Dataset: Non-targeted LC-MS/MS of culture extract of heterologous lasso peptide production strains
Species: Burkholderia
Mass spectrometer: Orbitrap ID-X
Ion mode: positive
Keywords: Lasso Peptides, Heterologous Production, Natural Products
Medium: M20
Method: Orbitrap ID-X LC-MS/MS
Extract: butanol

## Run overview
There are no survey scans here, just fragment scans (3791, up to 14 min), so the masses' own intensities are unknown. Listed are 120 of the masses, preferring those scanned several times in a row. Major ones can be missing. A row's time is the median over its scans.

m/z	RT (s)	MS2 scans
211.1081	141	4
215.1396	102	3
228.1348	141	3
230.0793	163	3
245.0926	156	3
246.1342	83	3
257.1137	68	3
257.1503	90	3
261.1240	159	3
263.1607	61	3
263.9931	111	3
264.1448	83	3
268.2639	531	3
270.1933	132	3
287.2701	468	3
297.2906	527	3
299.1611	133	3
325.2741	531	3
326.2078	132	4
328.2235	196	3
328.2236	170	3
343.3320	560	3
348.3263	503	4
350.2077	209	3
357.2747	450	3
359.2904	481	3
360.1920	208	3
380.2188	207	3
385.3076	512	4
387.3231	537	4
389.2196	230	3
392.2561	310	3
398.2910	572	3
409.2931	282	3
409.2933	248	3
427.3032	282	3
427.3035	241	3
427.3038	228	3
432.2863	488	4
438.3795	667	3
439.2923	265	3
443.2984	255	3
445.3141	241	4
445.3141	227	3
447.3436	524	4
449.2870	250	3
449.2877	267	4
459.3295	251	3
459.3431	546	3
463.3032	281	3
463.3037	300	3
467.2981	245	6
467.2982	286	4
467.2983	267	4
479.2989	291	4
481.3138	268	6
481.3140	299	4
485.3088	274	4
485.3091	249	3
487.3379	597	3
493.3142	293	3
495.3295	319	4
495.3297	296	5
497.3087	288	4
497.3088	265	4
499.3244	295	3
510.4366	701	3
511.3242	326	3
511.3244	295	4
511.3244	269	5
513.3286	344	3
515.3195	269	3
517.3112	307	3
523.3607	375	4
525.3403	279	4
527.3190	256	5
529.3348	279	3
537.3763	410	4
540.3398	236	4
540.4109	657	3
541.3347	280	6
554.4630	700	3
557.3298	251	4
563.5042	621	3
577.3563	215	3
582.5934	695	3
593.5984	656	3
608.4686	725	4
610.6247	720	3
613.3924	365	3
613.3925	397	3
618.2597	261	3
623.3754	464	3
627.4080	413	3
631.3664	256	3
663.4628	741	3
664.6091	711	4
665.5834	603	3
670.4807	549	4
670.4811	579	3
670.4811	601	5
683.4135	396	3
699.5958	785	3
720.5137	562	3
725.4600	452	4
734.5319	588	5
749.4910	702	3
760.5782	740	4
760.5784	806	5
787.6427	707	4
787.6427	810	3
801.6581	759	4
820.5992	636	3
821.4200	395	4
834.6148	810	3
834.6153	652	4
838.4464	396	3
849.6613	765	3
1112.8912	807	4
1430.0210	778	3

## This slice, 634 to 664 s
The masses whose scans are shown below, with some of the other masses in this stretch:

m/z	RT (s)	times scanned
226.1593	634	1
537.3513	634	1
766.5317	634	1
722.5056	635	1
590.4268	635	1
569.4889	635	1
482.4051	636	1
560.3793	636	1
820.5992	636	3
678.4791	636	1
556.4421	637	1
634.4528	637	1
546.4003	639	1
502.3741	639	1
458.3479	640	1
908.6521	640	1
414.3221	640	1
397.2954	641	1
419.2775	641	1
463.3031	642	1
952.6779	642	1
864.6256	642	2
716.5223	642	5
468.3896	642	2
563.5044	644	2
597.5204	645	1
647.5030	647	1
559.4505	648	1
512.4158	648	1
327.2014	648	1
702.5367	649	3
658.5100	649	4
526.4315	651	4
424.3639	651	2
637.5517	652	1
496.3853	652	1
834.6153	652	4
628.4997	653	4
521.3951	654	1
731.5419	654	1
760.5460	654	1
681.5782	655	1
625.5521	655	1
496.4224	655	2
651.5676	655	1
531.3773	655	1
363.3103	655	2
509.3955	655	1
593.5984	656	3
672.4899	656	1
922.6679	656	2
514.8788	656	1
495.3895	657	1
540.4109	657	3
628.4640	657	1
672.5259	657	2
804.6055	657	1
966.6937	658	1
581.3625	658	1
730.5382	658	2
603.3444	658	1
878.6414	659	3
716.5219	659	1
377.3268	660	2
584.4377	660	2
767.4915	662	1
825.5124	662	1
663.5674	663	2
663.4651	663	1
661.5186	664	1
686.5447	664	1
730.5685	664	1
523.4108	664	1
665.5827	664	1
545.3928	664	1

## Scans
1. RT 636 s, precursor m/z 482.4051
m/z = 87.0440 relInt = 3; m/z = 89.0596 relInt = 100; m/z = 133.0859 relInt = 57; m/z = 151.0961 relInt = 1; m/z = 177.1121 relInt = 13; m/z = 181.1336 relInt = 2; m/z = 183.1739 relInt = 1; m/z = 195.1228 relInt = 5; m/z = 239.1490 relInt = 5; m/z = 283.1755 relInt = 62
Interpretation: C25H56NO7+; most likely C25H52O7 as [M+NH4]+. No structure assigned. Estimated probability 0.89. Likely class: Organooxygen compounds.
Structure candidates for C25H52O7 [M+NH4]+, most likely first:
CCCCCCCCCCCCCOCCOCCOCCOCCOCCOCCO: 0.27
CCCCCCCCCCCC(C)OCCOCCOCCOCCOCCOCCO (in silico): 0.08
none of these: 0.65
Peak assignments:
283.1755 = C12H27O7+
239.1490 = C10H23O6+
195.1228 = C8H19O5+

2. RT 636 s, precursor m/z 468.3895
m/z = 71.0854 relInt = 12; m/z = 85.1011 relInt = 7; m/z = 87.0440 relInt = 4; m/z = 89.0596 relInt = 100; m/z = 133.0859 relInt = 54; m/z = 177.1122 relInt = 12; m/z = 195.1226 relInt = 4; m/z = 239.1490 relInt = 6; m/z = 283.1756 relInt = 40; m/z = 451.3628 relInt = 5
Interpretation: C24H54NO7+; most likely C24H50O7 as [M+NH4]+. No structure assigned. Estimated probability 0.83. Likely class: Organooxygen compounds.
Structure candidates for C24H50O7 [M+NH4]+, most likely first:
Hexaethylene glycol monododecyl ether, CCCCCCCCCCCCOCCOCCOCCOCCOCCOCCO: 0.38
CCCCCCCCCCC(C)OCCOCCOCCOCCOCCOCCO (in silico): 0.05
none of these: 0.57
Peak assignments:
451.3628 = C24H51O7+
283.1756 = C12H27O7+
239.1490 = C10H23O6+
195.1226 = C8H19O5+
87.0440 = C4H7O2+
85.1011 = C6H13+
71.0854 = C5H11+

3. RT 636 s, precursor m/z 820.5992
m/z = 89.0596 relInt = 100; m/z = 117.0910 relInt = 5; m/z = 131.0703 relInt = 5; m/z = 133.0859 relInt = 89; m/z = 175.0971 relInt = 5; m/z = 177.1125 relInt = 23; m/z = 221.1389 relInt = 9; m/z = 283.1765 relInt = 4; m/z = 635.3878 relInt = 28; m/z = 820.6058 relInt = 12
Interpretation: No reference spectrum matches. No formula scored well. Small ions: 133.0859 C6H13O3+, 131.0703 C6H11O3+, 89.0596 C4H9O2+. Possible markers: 133.0859 (polyethylene glycol unit), 89.0596 (polyethylene glycol unit).

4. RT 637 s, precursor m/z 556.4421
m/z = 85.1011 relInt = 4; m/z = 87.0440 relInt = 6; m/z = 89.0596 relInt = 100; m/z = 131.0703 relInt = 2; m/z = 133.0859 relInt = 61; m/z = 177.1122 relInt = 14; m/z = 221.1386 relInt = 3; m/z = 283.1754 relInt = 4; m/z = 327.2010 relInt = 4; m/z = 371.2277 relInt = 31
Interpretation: Likely Octaethylene glycol monododecyl ether, CCCCCCCCCCCCOCCOCCOCCOCCOCCOCCOCCOCCO or a close isomer (C28H58O9, [M+NH4]+). Estimated probability 0.74.
Peak assignments:
371.2277 = C16H35O9+
327.2010 = C14H31O8+
177.1122 = C8H17O4+
133.0859 = C6H13O3+
89.0596 = C4H9O2+
87.0440 = C4H7O2+

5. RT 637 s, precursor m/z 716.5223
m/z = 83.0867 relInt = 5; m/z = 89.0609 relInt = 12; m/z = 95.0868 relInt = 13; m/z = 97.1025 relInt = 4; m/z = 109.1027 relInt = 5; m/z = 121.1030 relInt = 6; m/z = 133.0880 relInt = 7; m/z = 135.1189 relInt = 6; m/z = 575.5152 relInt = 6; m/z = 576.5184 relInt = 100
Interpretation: Best ion formula, uncertain: C39H75NO8P+. This scan alone may not settle the call.

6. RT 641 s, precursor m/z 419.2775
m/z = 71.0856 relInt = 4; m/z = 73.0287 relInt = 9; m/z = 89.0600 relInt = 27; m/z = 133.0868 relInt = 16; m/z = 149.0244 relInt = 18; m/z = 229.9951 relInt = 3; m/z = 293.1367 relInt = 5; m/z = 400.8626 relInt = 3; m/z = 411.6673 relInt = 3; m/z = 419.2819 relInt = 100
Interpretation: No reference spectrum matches. No formula scored well. Small ions: 89.0600 C4H9O2+, 73.0287 C3H5O2+, 71.0856 C5H11+. Possible markers: 89.0600 (polyethylene glycol unit).

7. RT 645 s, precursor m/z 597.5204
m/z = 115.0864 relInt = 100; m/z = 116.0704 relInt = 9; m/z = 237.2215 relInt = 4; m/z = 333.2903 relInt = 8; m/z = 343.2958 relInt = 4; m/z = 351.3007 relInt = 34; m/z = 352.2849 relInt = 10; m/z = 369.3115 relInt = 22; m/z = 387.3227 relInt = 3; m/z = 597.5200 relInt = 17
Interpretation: C35H69N2O5+; most likely C35H68N2O5 as [M+H]+. No structure assigned. Estimated probability 1.00.
Structure candidates for C35H68N2O5 [M+H]+, most likely first:
CCCCCCCCCCCCCC(=O)OC(CCCCCCCCCCCCC)CC(=O)NC(CCCN)C(=O)O (in silico): 0.16
none of these: 0.84
Peak assignments:
597.5200 = precursor
369.3115 = C21H41N2O3+
352.2849 = C21H38NO3+
351.3007 = C21H39N2O2+
343.2958 = C19H39N2O3+
116.0704 = C5H10NO2+
115.0864 = C5H11N2O+

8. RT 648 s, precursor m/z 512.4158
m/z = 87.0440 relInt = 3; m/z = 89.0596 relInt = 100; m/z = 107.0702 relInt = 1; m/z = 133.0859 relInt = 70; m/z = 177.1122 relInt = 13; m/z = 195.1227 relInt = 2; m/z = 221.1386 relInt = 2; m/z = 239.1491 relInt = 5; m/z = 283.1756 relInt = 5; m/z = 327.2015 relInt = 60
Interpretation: C26H58NO8+; most likely C26H54O8 as [M+NH4]+. No structure assigned. Estimated probability 0.96.
Peak assignments:
327.2015 = C14H31O8+
283.1756 = C12H27O7+
239.1491 = C10H23O6+
177.1122 = C8H17O4+
133.0859 = C6H13O3+
89.0596 = C4H9O2+

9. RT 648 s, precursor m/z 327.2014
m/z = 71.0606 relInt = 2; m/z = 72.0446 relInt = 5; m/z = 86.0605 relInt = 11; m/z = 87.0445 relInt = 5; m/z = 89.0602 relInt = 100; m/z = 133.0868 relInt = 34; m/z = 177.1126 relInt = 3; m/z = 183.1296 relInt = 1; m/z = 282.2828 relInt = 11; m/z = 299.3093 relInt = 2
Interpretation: Ion formula C14H31O8+; adduct and structure open. Estimated probability 0.99. Likely class: Organooxygen compounds. May be an in-source fragment.
Peak assignments:
133.0868 = C6H13O3+
89.0602 = C4H9O2+
87.0445 = C4H7O2+

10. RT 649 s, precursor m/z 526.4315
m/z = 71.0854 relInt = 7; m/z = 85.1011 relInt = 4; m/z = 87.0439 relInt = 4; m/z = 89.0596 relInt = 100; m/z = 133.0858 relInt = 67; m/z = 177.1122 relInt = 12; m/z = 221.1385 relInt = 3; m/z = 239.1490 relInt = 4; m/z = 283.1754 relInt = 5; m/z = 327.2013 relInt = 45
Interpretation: C27H60NO8+; most likely C27H56O8 as [M+NH4]+. No structure assigned. Estimated probability 0.99.
Structure candidates for C27H56O8 [M+NH4]+, most likely first:
CCCCCCCCCCCCCOCCOCCOCCOCCOCCOCCOCCO: 0.19
CCCCCCCCCCCC(C)OCCOCCOCCOCCOCCOCCOCCO (in silico): 0.10
none of these: 0.71
Peak assignments:
327.2013 = C14H31O8+
283.1754 = C12H27O7+
239.1490 = C10H23O6+
85.1011 = C6H13+
71.0854 = C5H11+

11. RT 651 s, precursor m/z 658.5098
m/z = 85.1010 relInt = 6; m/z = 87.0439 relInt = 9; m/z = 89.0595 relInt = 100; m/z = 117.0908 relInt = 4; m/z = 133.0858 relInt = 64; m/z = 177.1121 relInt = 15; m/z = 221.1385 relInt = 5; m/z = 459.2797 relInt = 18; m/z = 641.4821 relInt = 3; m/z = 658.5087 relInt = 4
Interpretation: Level 3: related to the [M+NH4]+ ion of Polidocanol, CCCCCCCCCCCCOCCOCCOCCOCCOCCOCCOCCOCCOCCO, with +C3H6O (+58.0419 Da). (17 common, 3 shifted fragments) That gives C33H68O11 ([M+NH4]+). The scaffold is a hypothesis.
Peak assignments:
658.5087 = precursor
641.4821 = C33H69O11+
221.1385 = C10H21O5+
177.1121 = C8H17O4+
133.0858 = C6H13O3+
117.0908 = C6H13O2+
89.0595 = C4H9O2+
87.0439 = C4H7O2+
85.1010 = C6H13+

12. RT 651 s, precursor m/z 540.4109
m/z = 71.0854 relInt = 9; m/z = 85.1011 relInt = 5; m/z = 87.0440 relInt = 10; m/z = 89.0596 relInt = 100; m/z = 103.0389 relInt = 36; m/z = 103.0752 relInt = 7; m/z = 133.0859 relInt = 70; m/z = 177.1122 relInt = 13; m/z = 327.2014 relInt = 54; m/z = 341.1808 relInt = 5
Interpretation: C27H58NO9+; most likely C27H54O9 as [M+NH4]+. No structure assigned. Estimated probability 0.98.
Structure candidates for C27H54O9 [M+NH4]+, most likely first:
CCCCCCCCCCCCCOCCOCCOCCOCCOCCOCCOCC(=O)O: 0.27
CCCCCCCCCCCCCOC(=O)COCCOCCOCCOCCOCCOCCO (in silico): 0.03
none of these: 0.70
Peak assignments:
341.1808 = C14H29O9+
327.2014 = C14H31O8+
177.1122 = C8H17O4+
133.0859 = C6H13O3+
103.0752 = C5H11O2+
103.0389 = C4H7O3+
89.0596 = C4H9O2+
87.0440 = C4H7O2+
85.1011 = C6H13+
71.0854 = C5H11+

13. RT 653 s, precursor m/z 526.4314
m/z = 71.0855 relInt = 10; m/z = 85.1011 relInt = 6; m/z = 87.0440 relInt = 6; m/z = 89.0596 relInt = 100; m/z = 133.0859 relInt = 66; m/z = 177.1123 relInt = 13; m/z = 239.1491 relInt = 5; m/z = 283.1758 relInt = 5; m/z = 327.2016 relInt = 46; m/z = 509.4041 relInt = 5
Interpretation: C27H60NO8+; most likely C27H56O8 as [M+NH4]+. No structure assigned. Estimated probability 0.99.
Structure candidates for C27H56O8 [M+NH4]+, most likely first:
CCCCCCCCCCCCCOCCOCCOCCOCCOCCOCCOCCO: 0.19
CCCCCCCCCCCC(C)OCCOCCOCCOCCOCCOCCOCCO (in silico): 0.10
none of these: 0.71
Peak assignments:
509.4041 = C27H57O8+
327.2016 = C14H31O8+
283.1758 = C12H27O7+
239.1491 = C10H23O6+
87.0440 = C4H7O2+
85.1011 = C6H13+
71.0855 = C5H11+

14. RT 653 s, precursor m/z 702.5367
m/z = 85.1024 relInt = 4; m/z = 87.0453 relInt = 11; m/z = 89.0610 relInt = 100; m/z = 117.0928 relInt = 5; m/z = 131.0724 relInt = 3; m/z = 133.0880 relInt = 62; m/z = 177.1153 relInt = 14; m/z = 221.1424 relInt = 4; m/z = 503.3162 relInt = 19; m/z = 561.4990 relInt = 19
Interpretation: Best ion formula, uncertain: C35H76NO12+.

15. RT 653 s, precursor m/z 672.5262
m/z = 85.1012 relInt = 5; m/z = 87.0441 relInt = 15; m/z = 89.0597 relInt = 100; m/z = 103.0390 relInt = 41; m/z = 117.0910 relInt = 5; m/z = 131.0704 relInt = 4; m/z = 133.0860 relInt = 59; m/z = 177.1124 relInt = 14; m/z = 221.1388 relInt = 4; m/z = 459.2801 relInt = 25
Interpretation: C34H74NO11+; most likely C34H70O11 as [M+NH4]+. No structure assigned. Estimated probability 0.91.
Structure candidates for C34H70O11 [M+NH4]+, most likely first:
CCCCCCCCCCCCCCOCCOCCOCCOCCOCCOCCOCCOCCOCCOCCO: 0.28
CCCCCCCCCCCCC(C)OCCOCCOCCOCCOCCOCCOCCOCCOCCOCCO (in silico): 0.05
none of these: 0.67
Peak assignments:
459.2801 = C20H43O11+
221.1388 = C10H21O5+
177.1124 = C8H17O4+
133.0860 = C6H13O3+
131.0704 = C6H11O3+
117.0910 = C6H13O2+
103.0390 = C4H7O3+
89.0597 = C4H9O2+
87.0441 = C4H7O2+
85.1012 = C6H13+

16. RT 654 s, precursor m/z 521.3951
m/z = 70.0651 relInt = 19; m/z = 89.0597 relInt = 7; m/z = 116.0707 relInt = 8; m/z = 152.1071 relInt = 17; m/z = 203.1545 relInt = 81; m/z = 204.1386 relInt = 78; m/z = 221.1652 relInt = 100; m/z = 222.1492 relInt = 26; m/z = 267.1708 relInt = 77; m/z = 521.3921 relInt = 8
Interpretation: Best ion formula, uncertain: C30H53N2O5+. Estimated probability 0.77.
Peak assignments:
521.3921 = precursor
267.1708 = C14H23N2O3+
222.1492 = C13H20NO2+
221.1652 = C13H21N2O+
204.1386 = C13H18NO+
203.1545 = C13H19N2+
152.1071 = C9H14NO+
116.0707 = C5H10NO2+
70.0651 = C4H8N+

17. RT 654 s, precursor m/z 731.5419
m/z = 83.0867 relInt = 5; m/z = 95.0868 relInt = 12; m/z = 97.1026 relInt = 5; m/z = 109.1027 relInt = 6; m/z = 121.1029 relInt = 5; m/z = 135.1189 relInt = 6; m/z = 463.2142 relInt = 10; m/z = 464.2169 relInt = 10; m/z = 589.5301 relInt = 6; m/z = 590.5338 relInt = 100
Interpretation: Best ion formula, uncertain: C40H77NO8P+. The selected precursor is its M+1 isotope peak.

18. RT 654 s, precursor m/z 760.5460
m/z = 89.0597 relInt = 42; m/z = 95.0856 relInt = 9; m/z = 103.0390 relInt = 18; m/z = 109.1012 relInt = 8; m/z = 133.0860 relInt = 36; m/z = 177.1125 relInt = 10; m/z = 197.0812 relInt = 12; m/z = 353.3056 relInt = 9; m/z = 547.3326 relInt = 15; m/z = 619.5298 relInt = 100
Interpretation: Best ion formula, uncertain: C41H79NO9P+. Estimated probability 0.79.
Peak assignments:
619.5298 = C39H71O5+
353.3056 = C22H41O3+
197.0812 = C10H13O4+
109.1012 = C8H13+
103.0390 = C4H7O3+
95.0856 = C7H11+

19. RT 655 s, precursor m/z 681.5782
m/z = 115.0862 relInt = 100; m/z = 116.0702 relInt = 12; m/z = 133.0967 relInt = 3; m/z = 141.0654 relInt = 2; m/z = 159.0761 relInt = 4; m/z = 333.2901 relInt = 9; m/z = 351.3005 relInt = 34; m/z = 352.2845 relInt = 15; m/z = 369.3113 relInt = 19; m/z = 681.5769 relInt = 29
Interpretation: Tentatively CCCCCCCCCCCCCC(CC(=O)NC(CCCN)C(=O)O)OC(=O)CC(O)CCCCCCCC1CC1CCCCCC or a related isomer (C40H76N2O6, [M+H]+). Estimated probability 0.52.
Structure candidates for C40H76N2O6 [M+H]+, most likely first:
CCCCCCCCCCCCCC(CC(=O)NC(CCCN)C(=O)O)OC(=O)CC(O)CCCCCCCC1CC1CCCCCC: 0.19
CCCCCCCCCCCCCC(CC(=O)NC(CCCN)C(=O)O)OC(=O)C(O)CCCCCCCCC1CC1CCCCCC: 0.19
none of these: 0.62
Peak assignments:
681.5769 = precursor
369.3113 = C21H41N2O3+
352.2845 = C21H38NO3+
351.3005 = C21H39N2O2+
333.2901 = C21H37N2O+
116.0702 = C5H10NO2+
115.0862 = C5H11N2O+

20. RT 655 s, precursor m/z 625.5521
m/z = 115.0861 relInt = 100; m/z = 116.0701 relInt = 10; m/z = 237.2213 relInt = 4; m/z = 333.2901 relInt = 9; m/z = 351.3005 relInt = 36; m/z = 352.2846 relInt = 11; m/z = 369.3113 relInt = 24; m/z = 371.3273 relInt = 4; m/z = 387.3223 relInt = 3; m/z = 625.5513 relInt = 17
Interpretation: Tentatively CCCCCCCCCCCCCCCC(=O)OC(CCCCCCCCCCCCC)CC(=O)NC(CCCN)C(=O)O or a related isomer (C37H72N2O5, [M+H]+). Estimated probability 0.52.
Structure candidates for C37H72N2O5 [M+H]+, most likely first:
CCCCCCCCCCCCCCCC(=O)OC(CCCCCCCCCCCCC)CC(=O)NC(CCCN)C(=O)O: 0.42
CCCCCCCCCCCCCCCC(=O)OC(CCCCCCCC)CCCCCCC(=O)NC(CCCN)C(=O)O: 0.04
none of these: 0.54
Peak assignments:
625.5513 = precursor
371.3273 = C21H43N2O3+
369.3113 = C21H41N2O3+
352.2846 = C21H38NO3+
351.3005 = C21H39N2O2+
333.2901 = C21H37N2O+
116.0701 = C5H10NO2+
115.0861 = C5H11N2O+

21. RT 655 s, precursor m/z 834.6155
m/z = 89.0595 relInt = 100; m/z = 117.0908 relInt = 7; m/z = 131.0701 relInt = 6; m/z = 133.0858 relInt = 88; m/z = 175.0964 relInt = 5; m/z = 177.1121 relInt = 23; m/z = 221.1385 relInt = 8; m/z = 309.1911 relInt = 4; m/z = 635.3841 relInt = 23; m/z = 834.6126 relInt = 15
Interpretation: Tentatively CCCCCCCCCCCCCOCCOCCOCCOCCOCCOCCOCCOCCOCCOCCOCCOCCOCCOCCO or a related isomer (C41H84O15, [M+NH4]+). Estimated probability 0.50.
Structure candidates for C41H84O15 [M+NH4]+, most likely first:
CCCCCCCCCCCCCOCCOCCOCCOCCOCCOCCOCCOCCOCCOCCOCCOCCOCCOCCO: 0.37
CC(C)CCCCCCCCCCOCCOCCOCCOCCOCCOCCOCCOCCOCCOCCOCCOCCOCCOCCO: 0.05
none of these: 0.58
Peak assignments:
834.6126 = precursor
635.3841 = C28H59O15+
221.1385 = C10H21O5+
177.1121 = C8H17O4+
175.0964 = C8H15O4+
133.0858 = C6H13O3+
131.0701 = C6H11O3+
117.0908 = C6H13O2+
89.0595 = C4H9O2+

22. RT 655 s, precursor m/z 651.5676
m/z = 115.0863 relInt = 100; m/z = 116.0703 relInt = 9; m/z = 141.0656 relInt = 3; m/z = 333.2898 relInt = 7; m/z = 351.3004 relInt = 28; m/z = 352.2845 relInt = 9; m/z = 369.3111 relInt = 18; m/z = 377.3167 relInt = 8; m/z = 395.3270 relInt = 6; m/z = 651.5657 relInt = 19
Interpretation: C39H75N2O5+; most likely C39H74N2O5 as [M+H]+. No structure assigned. Estimated probability 0.98.
Structure candidates for C39H74N2O5 [M+H]+, most likely first:
CCCCCCCCC=CCCCCCCCC(=O)OC(CCCCCCCCCCCCC)CC(=O)NC(CCCN)C(=O)O (in silico): 0.09
CCCCCCCCC=CCCCCCCCC(=O)OC(CCCCCCCC)CCCCCCC(=O)NC(CCCN)C(=O)O: 0.07
none of these: 0.84
Peak assignments:
651.5657 = precursor
395.3270 = C23H43N2O3+
377.3167 = C23H41N2O2+
369.3111 = C21H41N2O3+
352.2845 = C21H38NO3+
351.3004 = C21H39N2O2+
333.2898 = C21H37N2O+
116.0703 = C5H10NO2+
115.0863 = C5H11N2O+

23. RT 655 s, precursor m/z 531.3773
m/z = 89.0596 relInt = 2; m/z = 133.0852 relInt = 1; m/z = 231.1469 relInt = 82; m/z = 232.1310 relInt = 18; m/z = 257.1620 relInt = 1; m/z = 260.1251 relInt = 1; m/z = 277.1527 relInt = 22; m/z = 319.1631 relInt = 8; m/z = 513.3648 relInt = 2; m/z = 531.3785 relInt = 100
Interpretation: Best ion formula, uncertain: C29H52N2NaO5+. Estimated probability 0.62.
Peak assignments:
531.3785 = precursor
319.1631 = C15H24N2NaO4+
277.1527 = C13H22N2NaO3+
232.1310 = C12H19NNaO2+
231.1469 = C12H20N2NaO+

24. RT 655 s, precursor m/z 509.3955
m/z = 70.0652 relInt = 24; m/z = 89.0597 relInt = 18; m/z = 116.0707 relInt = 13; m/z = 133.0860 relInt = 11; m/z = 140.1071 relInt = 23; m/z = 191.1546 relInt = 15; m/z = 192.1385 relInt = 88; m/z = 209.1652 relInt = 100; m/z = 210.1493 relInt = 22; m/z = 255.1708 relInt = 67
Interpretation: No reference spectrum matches. No formula scored well. Small ions: 140.1071 C8H14NO+, 133.0860 C6H13O3+, 116.0707 C5H10NO2+, 89.0597 C4H9O2+, 70.0652 C4H8N+. Possible markers: 89.0597 (polyethylene glycol unit), 70.0652 (proline immonium).

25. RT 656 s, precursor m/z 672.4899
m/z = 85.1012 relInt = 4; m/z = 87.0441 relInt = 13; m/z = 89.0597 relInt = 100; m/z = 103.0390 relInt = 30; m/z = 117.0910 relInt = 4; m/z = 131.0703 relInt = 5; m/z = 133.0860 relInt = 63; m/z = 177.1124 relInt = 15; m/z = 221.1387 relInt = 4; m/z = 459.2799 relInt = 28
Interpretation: C33H70NO12+; most likely C33H66O12 as [M+NH4]+. No structure assigned. Estimated probability 0.98.
Structure candidates for C33H66O12 [M+NH4]+, most likely first:
CCCCCCCCCCCCC(=O)OCCOCCOCCOCCOCCOCCOCCOCCOCCOCCO (in silico): 0.09
CCCCCCCCCCCCCOC(=O)COCCOCCOCCOCCOCCOCCOCCOCCOCCO (in silico): 0.04
none of these: 0.87
Peak assignments:
459.2799 = C20H43O11+
221.1387 = C10H21O5+
177.1124 = C8H17O4+
133.0860 = C6H13O3+
131.0703 = C6H11O3+
103.0390 = C4H7O3+
89.0597 = C4H9O2+
87.0441 = C4H7O2+
85.1012 = C6H13+

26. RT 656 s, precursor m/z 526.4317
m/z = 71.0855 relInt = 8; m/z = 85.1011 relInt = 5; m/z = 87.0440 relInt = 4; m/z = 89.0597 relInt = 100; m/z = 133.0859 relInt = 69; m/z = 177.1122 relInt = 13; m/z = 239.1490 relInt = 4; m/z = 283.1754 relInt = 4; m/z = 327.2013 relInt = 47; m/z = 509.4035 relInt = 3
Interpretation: C27H60NO8+; most likely C27H56O8 as [M+NH4]+. No structure assigned. Estimated probability 0.99. Likely class: Organooxygen compounds.
Structure candidates for C27H56O8 [M+NH4]+, most likely first:
CCCCCCCCCCCCCOCCOCCOCCOCCOCCOCCOCCO: 0.19
CCCCCCCCCCCC(C)OCCOCCOCCOCCOCCOCCOCCO (in silico): 0.10
none of these: 0.71
Peak assignments:
327.2013 = C14H31O8+
283.1754 = C12H27O7+
239.1490 = C10H23O6+
87.0440 = C4H7O2+
85.1011 = C6H13+
71.0855 = C5H11+

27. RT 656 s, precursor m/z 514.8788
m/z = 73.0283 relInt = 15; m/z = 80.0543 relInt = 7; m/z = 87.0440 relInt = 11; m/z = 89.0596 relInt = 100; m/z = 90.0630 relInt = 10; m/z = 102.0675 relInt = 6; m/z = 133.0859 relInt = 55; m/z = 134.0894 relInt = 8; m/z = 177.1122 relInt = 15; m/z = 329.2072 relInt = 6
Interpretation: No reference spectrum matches. No formula scored well. Small ions: 133.0859 C6H13O3+, 89.0596 C4H9O2+, 87.0440 C4H7O2+, 73.0283 C3H5O2+. Possible markers: 133.0859 (polyethylene glycol unit), 89.0596 (polyethylene glycol unit).

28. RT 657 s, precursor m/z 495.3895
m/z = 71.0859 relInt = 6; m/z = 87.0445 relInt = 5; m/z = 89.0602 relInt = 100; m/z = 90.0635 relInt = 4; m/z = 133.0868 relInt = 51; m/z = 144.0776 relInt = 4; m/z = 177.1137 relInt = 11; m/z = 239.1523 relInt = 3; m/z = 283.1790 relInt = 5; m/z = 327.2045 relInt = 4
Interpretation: C26H55O8+; most likely C26H54O8 as [M+H]+. No structure assigned. Estimated probability 0.97.
Structure candidates for C26H54O8 [M+H]+, most likely first:
Dodecylheptaglycol, CCCCCCCCCCCCOCCOCCOCCOCCOCCOCCOCCO: 0.45
CCCCCCCC(CCCC)OCCOCCOCCOCCOCCOCCOCCO: 0.04
CCCCCCCCCCC(C)OCCOCCOCCOCCOCCOCCOCCO (in silico): 0.03
none of these: 0.48
Peak assignments:
133.0868 = C6H13O3+
89.0602 = C4H9O2+
87.0445 = C4H7O2+
71.0859 = C5H11+

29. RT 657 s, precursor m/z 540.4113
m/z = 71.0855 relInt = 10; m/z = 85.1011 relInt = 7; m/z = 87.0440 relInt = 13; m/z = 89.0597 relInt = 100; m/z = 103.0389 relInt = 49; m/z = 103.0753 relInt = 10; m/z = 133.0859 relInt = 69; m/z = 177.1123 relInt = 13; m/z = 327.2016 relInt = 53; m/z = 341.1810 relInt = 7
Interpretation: C27H58NO9+; most likely C27H54O9 as [M+NH4]+. No structure assigned. Estimated probability 0.98.
Structure candidates for C27H54O9 [M+NH4]+, most likely first:
CCCCCCCCCCCCCOCCOCCOCCOCCOCCOCCOCC(=O)O: 0.27
CCCCCCCCCCCCCOC(=O)COCCOCCOCCOCCOCCOCCO (in silico): 0.03
none of these: 0.70
Peak assignments:
341.1810 = C14H29O9+
327.2016 = C14H31O8+
177.1123 = C8H17O4+
133.0859 = C6H13O3+
103.0753 = C5H11O2+
103.0389 = C4H7O3+
89.0597 = C4H9O2+
87.0440 = C4H7O2+
85.1011 = C6H13+
71.0855 = C5H11+

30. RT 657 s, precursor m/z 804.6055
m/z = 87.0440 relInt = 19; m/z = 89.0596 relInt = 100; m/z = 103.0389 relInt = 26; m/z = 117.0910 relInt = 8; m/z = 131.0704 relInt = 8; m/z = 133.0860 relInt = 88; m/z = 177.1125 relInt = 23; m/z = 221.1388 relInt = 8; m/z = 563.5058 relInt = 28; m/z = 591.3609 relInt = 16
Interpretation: Best ion formula, uncertain: C40H86NO14+. Estimated probability 0.50.
Structure candidates for C40H82O14 [M+NH4]+, most likely first:
CCCCCCCCCCCCCCOCCOCCOCCOCCOCCOCCOCCOCCOCCOCCOCCOCCOCCO: 0.42
none of these: 0.58
Peak assignments:
591.3609 = C26H55O14+
221.1388 = C10H21O5+
177.1125 = C8H17O4+
133.0860 = C6H13O3+
131.0704 = C6H11O3+
117.0910 = C6H13O2+
103.0389 = C4H7O3+
89.0596 = C4H9O2+
87.0440 = C4H7O2+

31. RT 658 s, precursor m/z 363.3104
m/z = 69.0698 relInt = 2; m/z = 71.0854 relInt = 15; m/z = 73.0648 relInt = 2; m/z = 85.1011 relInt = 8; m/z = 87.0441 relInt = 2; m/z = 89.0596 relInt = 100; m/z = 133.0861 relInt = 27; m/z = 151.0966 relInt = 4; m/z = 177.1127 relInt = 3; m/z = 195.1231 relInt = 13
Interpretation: Likely 3,6,9,12-Tetraoxatetracosan-1-ol, CCCCCCCCCCCCOCCOCCOCCOCCO or a close isomer (C20H42O5, [M+H]+). Estimated probability 0.88. Likely class: Organooxygen compounds.
Peak assignments:
195.1231 = C8H19O5+
151.0966 = C6H15O4+
85.1011 = C6H13+
71.0854 = C5H11+

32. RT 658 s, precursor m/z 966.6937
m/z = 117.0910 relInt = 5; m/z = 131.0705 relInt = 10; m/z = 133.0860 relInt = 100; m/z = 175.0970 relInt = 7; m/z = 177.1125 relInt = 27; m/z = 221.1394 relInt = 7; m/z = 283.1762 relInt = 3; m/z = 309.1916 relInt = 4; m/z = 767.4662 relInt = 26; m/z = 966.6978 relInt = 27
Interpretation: C47H100NO18+; most likely C47H96O18 as [M+NH4]+. No structure assigned. Estimated probability 0.80.
Peak assignments:
966.6978 = precursor
767.4662 = C34H71O18+
309.1916 = C14H29O7+
221.1394 = C10H21O5+
177.1125 = C8H17O4+
175.0970 = C8H15O4+
133.0860 = C6H13O3+
131.0705 = C6H11O3+
117.0910 = C6H13O2+

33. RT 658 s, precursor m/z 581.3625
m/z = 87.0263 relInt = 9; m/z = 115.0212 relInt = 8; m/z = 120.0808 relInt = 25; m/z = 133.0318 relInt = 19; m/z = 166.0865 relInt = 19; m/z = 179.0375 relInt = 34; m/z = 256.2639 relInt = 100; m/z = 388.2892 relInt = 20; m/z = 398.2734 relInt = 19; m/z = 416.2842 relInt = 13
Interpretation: C31H53N2O6S+; most likely C31H52N2O6S as [M+H]+. No structure assigned. Estimated probability 0.85. Likely class: Carboxylic acids and derivatives.
Peak assignments:
416.2842 = C22H42NO4S+
398.2734 = C22H40NO3S+
388.2892 = C21H42NO3S+
256.2639 = C16H34NO+
179.0375 = C6H11O4S+
166.0865 = C9H12NO2+
133.0318 = C5H9O2S+
120.0808 = C8H10N+
115.0212 = C5H7OS+
87.0263 = C4H7S+

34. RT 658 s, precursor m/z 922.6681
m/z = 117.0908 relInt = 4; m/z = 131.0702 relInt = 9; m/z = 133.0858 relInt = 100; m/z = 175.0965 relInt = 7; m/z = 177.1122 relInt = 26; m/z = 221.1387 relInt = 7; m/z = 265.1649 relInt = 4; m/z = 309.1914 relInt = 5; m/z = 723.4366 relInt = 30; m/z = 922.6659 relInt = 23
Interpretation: Best ion formula, uncertain: C45H96NO17+. Estimated probability 0.61.
Structure candidates for C45H92O17 [M+NH4]+, most likely first:
CCCCCCCCCCCCCOCCOCCOCCOCCOCCOCCOCCOCCOCCOCCOCCOCCOCCOCCOCCOCCO: 0.32
none of these: 0.68
Peak assignments:
922.6659 = precursor
723.4366 = C32H67O17+
309.1914 = C14H29O7+
265.1649 = C12H25O6+
221.1387 = C10H21O5+
177.1122 = C8H17O4+
175.0965 = C8H15O4+
133.0858 = C6H13O3+
131.0702 = C6H11O3+
117.0908 = C6H13O2+

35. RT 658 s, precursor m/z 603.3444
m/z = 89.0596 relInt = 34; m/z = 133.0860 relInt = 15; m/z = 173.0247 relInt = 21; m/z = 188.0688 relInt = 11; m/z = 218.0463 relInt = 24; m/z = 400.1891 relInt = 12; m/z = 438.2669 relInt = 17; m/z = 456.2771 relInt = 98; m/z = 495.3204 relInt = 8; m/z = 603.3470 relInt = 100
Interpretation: Comes out with scan 33, and the two masses fit one molecule, C31H52N2O6S, as [M+H]+ there and [M+Na]+ here. That would make the ion C31H52N2NaO6S+.
Peak assignments:
603.3470 = precursor
438.2669 = C24H40NO4S+
218.0463 = C6H13NNaO4S+
188.0688 = C9H11NNaO2+
173.0247 = C5H10NaO3S+

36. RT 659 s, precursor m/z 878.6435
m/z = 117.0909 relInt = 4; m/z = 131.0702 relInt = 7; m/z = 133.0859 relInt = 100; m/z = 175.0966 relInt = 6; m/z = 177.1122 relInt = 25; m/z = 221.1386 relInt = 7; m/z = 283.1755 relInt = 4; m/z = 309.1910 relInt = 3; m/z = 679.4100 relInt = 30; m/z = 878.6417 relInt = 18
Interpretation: Best ion formula, uncertain: C43H92NO16+. Estimated probability 0.61.
Structure candidates for C43H88O16 [M+NH4]+, most likely first:
CCCCCCCCCCCCCOCCOCCOCCOCCOCCOCCOCCOCCOCCOCCOCCOCCOCCOCCOCCO: 0.32
none of these: 0.68
Peak assignments:
878.6417 = precursor
679.4100 = C30H63O16+
221.1386 = C10H21O5+
177.1122 = C8H17O4+
175.0966 = C8H15O4+
133.0859 = C6H13O3+
131.0702 = C6H11O3+

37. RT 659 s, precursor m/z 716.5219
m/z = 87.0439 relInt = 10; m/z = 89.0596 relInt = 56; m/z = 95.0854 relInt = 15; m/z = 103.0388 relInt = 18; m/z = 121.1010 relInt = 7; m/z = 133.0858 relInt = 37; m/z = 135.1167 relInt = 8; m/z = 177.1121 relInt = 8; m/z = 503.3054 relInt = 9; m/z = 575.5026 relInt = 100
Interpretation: PE 34:2, C39H74NO8P, [M+H]+; phosphatidylethanolamine by its class-specific fragments.
Peak assignments:
575.5026 = C37H67O4+
135.1167 = C10H15+
121.1010 = C9H13+
103.0388 = C4H7O3+
95.0854 = C7H11+
87.0439 = C4H7O2+

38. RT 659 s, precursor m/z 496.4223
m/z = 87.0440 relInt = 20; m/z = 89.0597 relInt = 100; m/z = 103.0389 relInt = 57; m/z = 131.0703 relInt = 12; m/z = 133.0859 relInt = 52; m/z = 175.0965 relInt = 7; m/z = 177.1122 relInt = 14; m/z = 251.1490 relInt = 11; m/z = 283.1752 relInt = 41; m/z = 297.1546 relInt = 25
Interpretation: C26H58NO7+; most likely C26H54O7 as [M+NH4]+. No structure assigned. Estimated probability 0.87.
Peak assignments:
283.1752 = C12H27O7+
251.1490 = C11H23O6+
175.0965 = C8H15O4+
131.0703 = C6H11O3+
103.0389 = C4H7O3+
87.0440 = C4H7O2+

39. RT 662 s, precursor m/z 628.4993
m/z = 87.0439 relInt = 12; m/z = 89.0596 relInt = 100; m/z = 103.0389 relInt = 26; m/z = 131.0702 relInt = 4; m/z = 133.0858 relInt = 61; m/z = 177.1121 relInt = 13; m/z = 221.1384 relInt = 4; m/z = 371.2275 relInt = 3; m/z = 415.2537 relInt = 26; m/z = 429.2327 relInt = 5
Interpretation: Tentatively CCCCCCCCCCCCCCOCCOCCOCCOCCOCCOCCOCCOCCOCCO or a related isomer (C32H66O10, [M+NH4]+). Estimated probability 0.64.
Peak assignments:
415.2537 = C18H39O10+
177.1121 = C8H17O4+
133.0858 = C6H13O3+
103.0389 = C4H7O3+
89.0596 = C4H9O2+
87.0439 = C4H7O2+

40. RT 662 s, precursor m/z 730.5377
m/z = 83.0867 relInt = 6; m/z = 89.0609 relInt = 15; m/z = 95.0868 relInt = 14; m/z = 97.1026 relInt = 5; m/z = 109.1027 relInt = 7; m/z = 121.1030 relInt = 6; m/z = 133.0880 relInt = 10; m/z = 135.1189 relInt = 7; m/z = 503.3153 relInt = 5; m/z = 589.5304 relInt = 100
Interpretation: Best ion formula, uncertain: C40H77NO8P+. Estimated probability 0.80.
Peak assignments:
589.5304 = C35H74O4P+
503.3153 = C26H48O7P+

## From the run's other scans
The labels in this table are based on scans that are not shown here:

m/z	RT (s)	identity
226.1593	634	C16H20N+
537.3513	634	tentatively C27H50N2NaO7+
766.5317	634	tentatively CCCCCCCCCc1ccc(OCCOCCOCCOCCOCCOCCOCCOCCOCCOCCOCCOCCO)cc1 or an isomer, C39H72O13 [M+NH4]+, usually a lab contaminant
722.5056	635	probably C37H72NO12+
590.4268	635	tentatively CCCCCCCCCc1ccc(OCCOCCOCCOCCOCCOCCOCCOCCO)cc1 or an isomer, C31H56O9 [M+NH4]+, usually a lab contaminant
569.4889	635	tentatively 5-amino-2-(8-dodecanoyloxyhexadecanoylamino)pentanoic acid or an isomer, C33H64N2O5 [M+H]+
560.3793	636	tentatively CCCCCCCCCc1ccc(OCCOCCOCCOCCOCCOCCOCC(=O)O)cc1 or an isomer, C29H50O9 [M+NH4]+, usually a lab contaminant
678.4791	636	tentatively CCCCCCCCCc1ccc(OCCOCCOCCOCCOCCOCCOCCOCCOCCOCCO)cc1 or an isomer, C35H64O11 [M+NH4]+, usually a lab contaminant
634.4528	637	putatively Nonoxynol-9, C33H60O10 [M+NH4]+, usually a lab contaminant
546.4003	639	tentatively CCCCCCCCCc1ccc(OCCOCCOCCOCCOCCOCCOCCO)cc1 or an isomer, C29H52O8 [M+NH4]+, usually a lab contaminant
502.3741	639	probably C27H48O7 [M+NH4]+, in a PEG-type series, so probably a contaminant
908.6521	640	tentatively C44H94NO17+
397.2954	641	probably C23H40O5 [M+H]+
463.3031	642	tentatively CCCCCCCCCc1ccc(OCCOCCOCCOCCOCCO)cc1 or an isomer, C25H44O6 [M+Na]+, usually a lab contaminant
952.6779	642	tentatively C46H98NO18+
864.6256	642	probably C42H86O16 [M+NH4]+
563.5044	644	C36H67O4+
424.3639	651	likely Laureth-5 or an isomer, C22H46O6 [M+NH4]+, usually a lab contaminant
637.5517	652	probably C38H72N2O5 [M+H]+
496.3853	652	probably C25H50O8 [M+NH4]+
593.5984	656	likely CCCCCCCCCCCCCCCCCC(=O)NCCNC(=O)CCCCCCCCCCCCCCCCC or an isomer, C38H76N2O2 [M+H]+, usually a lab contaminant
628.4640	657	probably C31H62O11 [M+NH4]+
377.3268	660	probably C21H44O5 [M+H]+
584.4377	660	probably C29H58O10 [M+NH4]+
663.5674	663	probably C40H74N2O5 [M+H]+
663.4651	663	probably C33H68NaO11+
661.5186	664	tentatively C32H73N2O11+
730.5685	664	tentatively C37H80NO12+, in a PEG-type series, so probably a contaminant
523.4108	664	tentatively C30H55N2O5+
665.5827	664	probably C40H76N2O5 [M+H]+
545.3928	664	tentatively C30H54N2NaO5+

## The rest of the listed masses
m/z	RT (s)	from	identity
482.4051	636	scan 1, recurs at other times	probably C25H52O7 [M+NH4]+ (perhaps background, or a peak's tail)
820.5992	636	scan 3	unassigned
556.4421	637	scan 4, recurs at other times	likely Octaethylene glycol monododecyl ether or an isomer, C28H58O9 [M+NH4]+, usually a lab contaminant (perhaps background, or a peak's tail)
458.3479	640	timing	probably [M+NH4]+ of the molecule that gives 463.3031 (tentatively CCCCCCCCCc1ccc(OCCOCCOCCOCCOCCO)cc1 or an isomer), usually a lab contaminant
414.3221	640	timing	probably [M+NH4]+ of the molecule that gives 397.2954 (C23H40O5)
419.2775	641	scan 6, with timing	probably [M+Na]+ of the molecule that gives 397.2954 (C23H40O5)
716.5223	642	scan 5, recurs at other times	tentatively C39H75NO8P+ (perhaps background, or a peak's tail)
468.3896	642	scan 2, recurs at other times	probably C24H50O7 [M+NH4]+ (perhaps background, or a peak's tail)
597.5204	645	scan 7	probably C35H68N2O5 [M+H]+
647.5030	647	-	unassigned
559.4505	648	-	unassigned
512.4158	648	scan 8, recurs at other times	probably C26H54O8 [M+NH4]+ (perhaps background, or a peak's tail)
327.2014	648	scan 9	C14H31O8+
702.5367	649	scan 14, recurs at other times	tentatively C35H76NO12+ (perhaps background, or a peak's tail)
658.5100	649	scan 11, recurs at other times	probably C33H68O11 [M+NH4]+ (perhaps background, or a peak's tail)
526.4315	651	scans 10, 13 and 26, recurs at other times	probably C27H56O8 [M+NH4]+ (perhaps background, or a peak's tail)
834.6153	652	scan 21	tentatively CCCCCCCCCCCCCOCCOCCOCCOCCOCCOCCOCCOCCOCCOCCOCCOCCOCCOCCO or an isomer, C41H84O15 [M+NH4]+, usually a lab contaminant
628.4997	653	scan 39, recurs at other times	tentatively CCCCCCCCCCCCCCOCCOCCOCCOCCOCCOCCOCCOCCOCCO or an isomer, C32H66O10 [M+NH4]+, usually a lab contaminant (perhaps background, or a peak's tail)
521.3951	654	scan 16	tentatively C30H53N2O5+
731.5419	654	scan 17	perhaps an isotope peak of C40H77NO8P+
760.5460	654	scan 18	tentatively C41H79NO9P+
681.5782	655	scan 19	tentatively CCCCCCCCCCCCCC(CC(=O)NC(CCCN)C(=O)O)OC(=O)CC(O)CCCCCCCC1CC1CCCCCC or an isomer, C40H76N2O6 [M+H]+
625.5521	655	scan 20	tentatively CCCCCCCCCCCCCCCC(=O)OC(CCCCCCCCCCCCC)CC(=O)NC(CCCN)C(=O)O or an isomer, C37H72N2O5 [M+H]+
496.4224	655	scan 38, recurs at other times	probably C26H54O7 [M+NH4]+ (perhaps background, or a peak's tail)
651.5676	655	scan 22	probably C39H74N2O5 [M+H]+
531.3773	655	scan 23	tentatively C29H52N2NaO5+
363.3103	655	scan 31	likely 3,6,9,12-Tetraoxatetracosan-1-ol or an isomer, C20H42O5 [M+H]+, usually a lab contaminant
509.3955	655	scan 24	unassigned
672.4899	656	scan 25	probably C33H66O12 [M+NH4]+
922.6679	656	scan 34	tentatively C45H96NO17+
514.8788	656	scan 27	unassigned
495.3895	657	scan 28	probably C26H54O8 [M+H]+
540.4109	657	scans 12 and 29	probably C27H54O9 [M+NH4]+
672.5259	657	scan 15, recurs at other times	probably C34H70O11 [M+NH4]+ (perhaps background, or a peak's tail)
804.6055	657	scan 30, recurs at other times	tentatively C40H86NO14+ (perhaps background, or a peak's tail)
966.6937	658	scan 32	probably C47H96O18 [M+NH4]+
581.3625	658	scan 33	probably C31H52N2O6S [M+H]+
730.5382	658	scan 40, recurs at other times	tentatively C40H77NO8P+ (perhaps background, or a peak's tail)
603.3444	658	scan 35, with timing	probably [M+Na]+ of the molecule that gives 581.3625 (C31H52N2O6S)
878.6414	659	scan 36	tentatively C43H92NO16+
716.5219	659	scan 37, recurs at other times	PE 34:2, C39H74NO8P [M+H]+ (perhaps background, or a peak's tail)
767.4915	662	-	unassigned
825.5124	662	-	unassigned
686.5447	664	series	probably an ethoxylated polymer, one of a series with steps of C2H4O

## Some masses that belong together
- At 641 s, 3 masses probably come from one molecule, C23H40O5: 397.2954 [M+H]+, 419.2775 [M+Na]+ and 414.3221 [M+NH4]+.
- At 642 s, 2 masses probably come from one molecule, tentatively CCCCCCCCCc1ccc(OCCOCCOCCOCCOCCO)cc1 or an isomer (C25H44O6), usually a lab contaminant: 463.3031 [M+Na]+ and 458.3479 [M+NH4]+.
- At 658 s, 2 masses probably come from one molecule, C31H52N2O6S: 581.3625 [M+H]+ and 603.3444 [M+Na]+.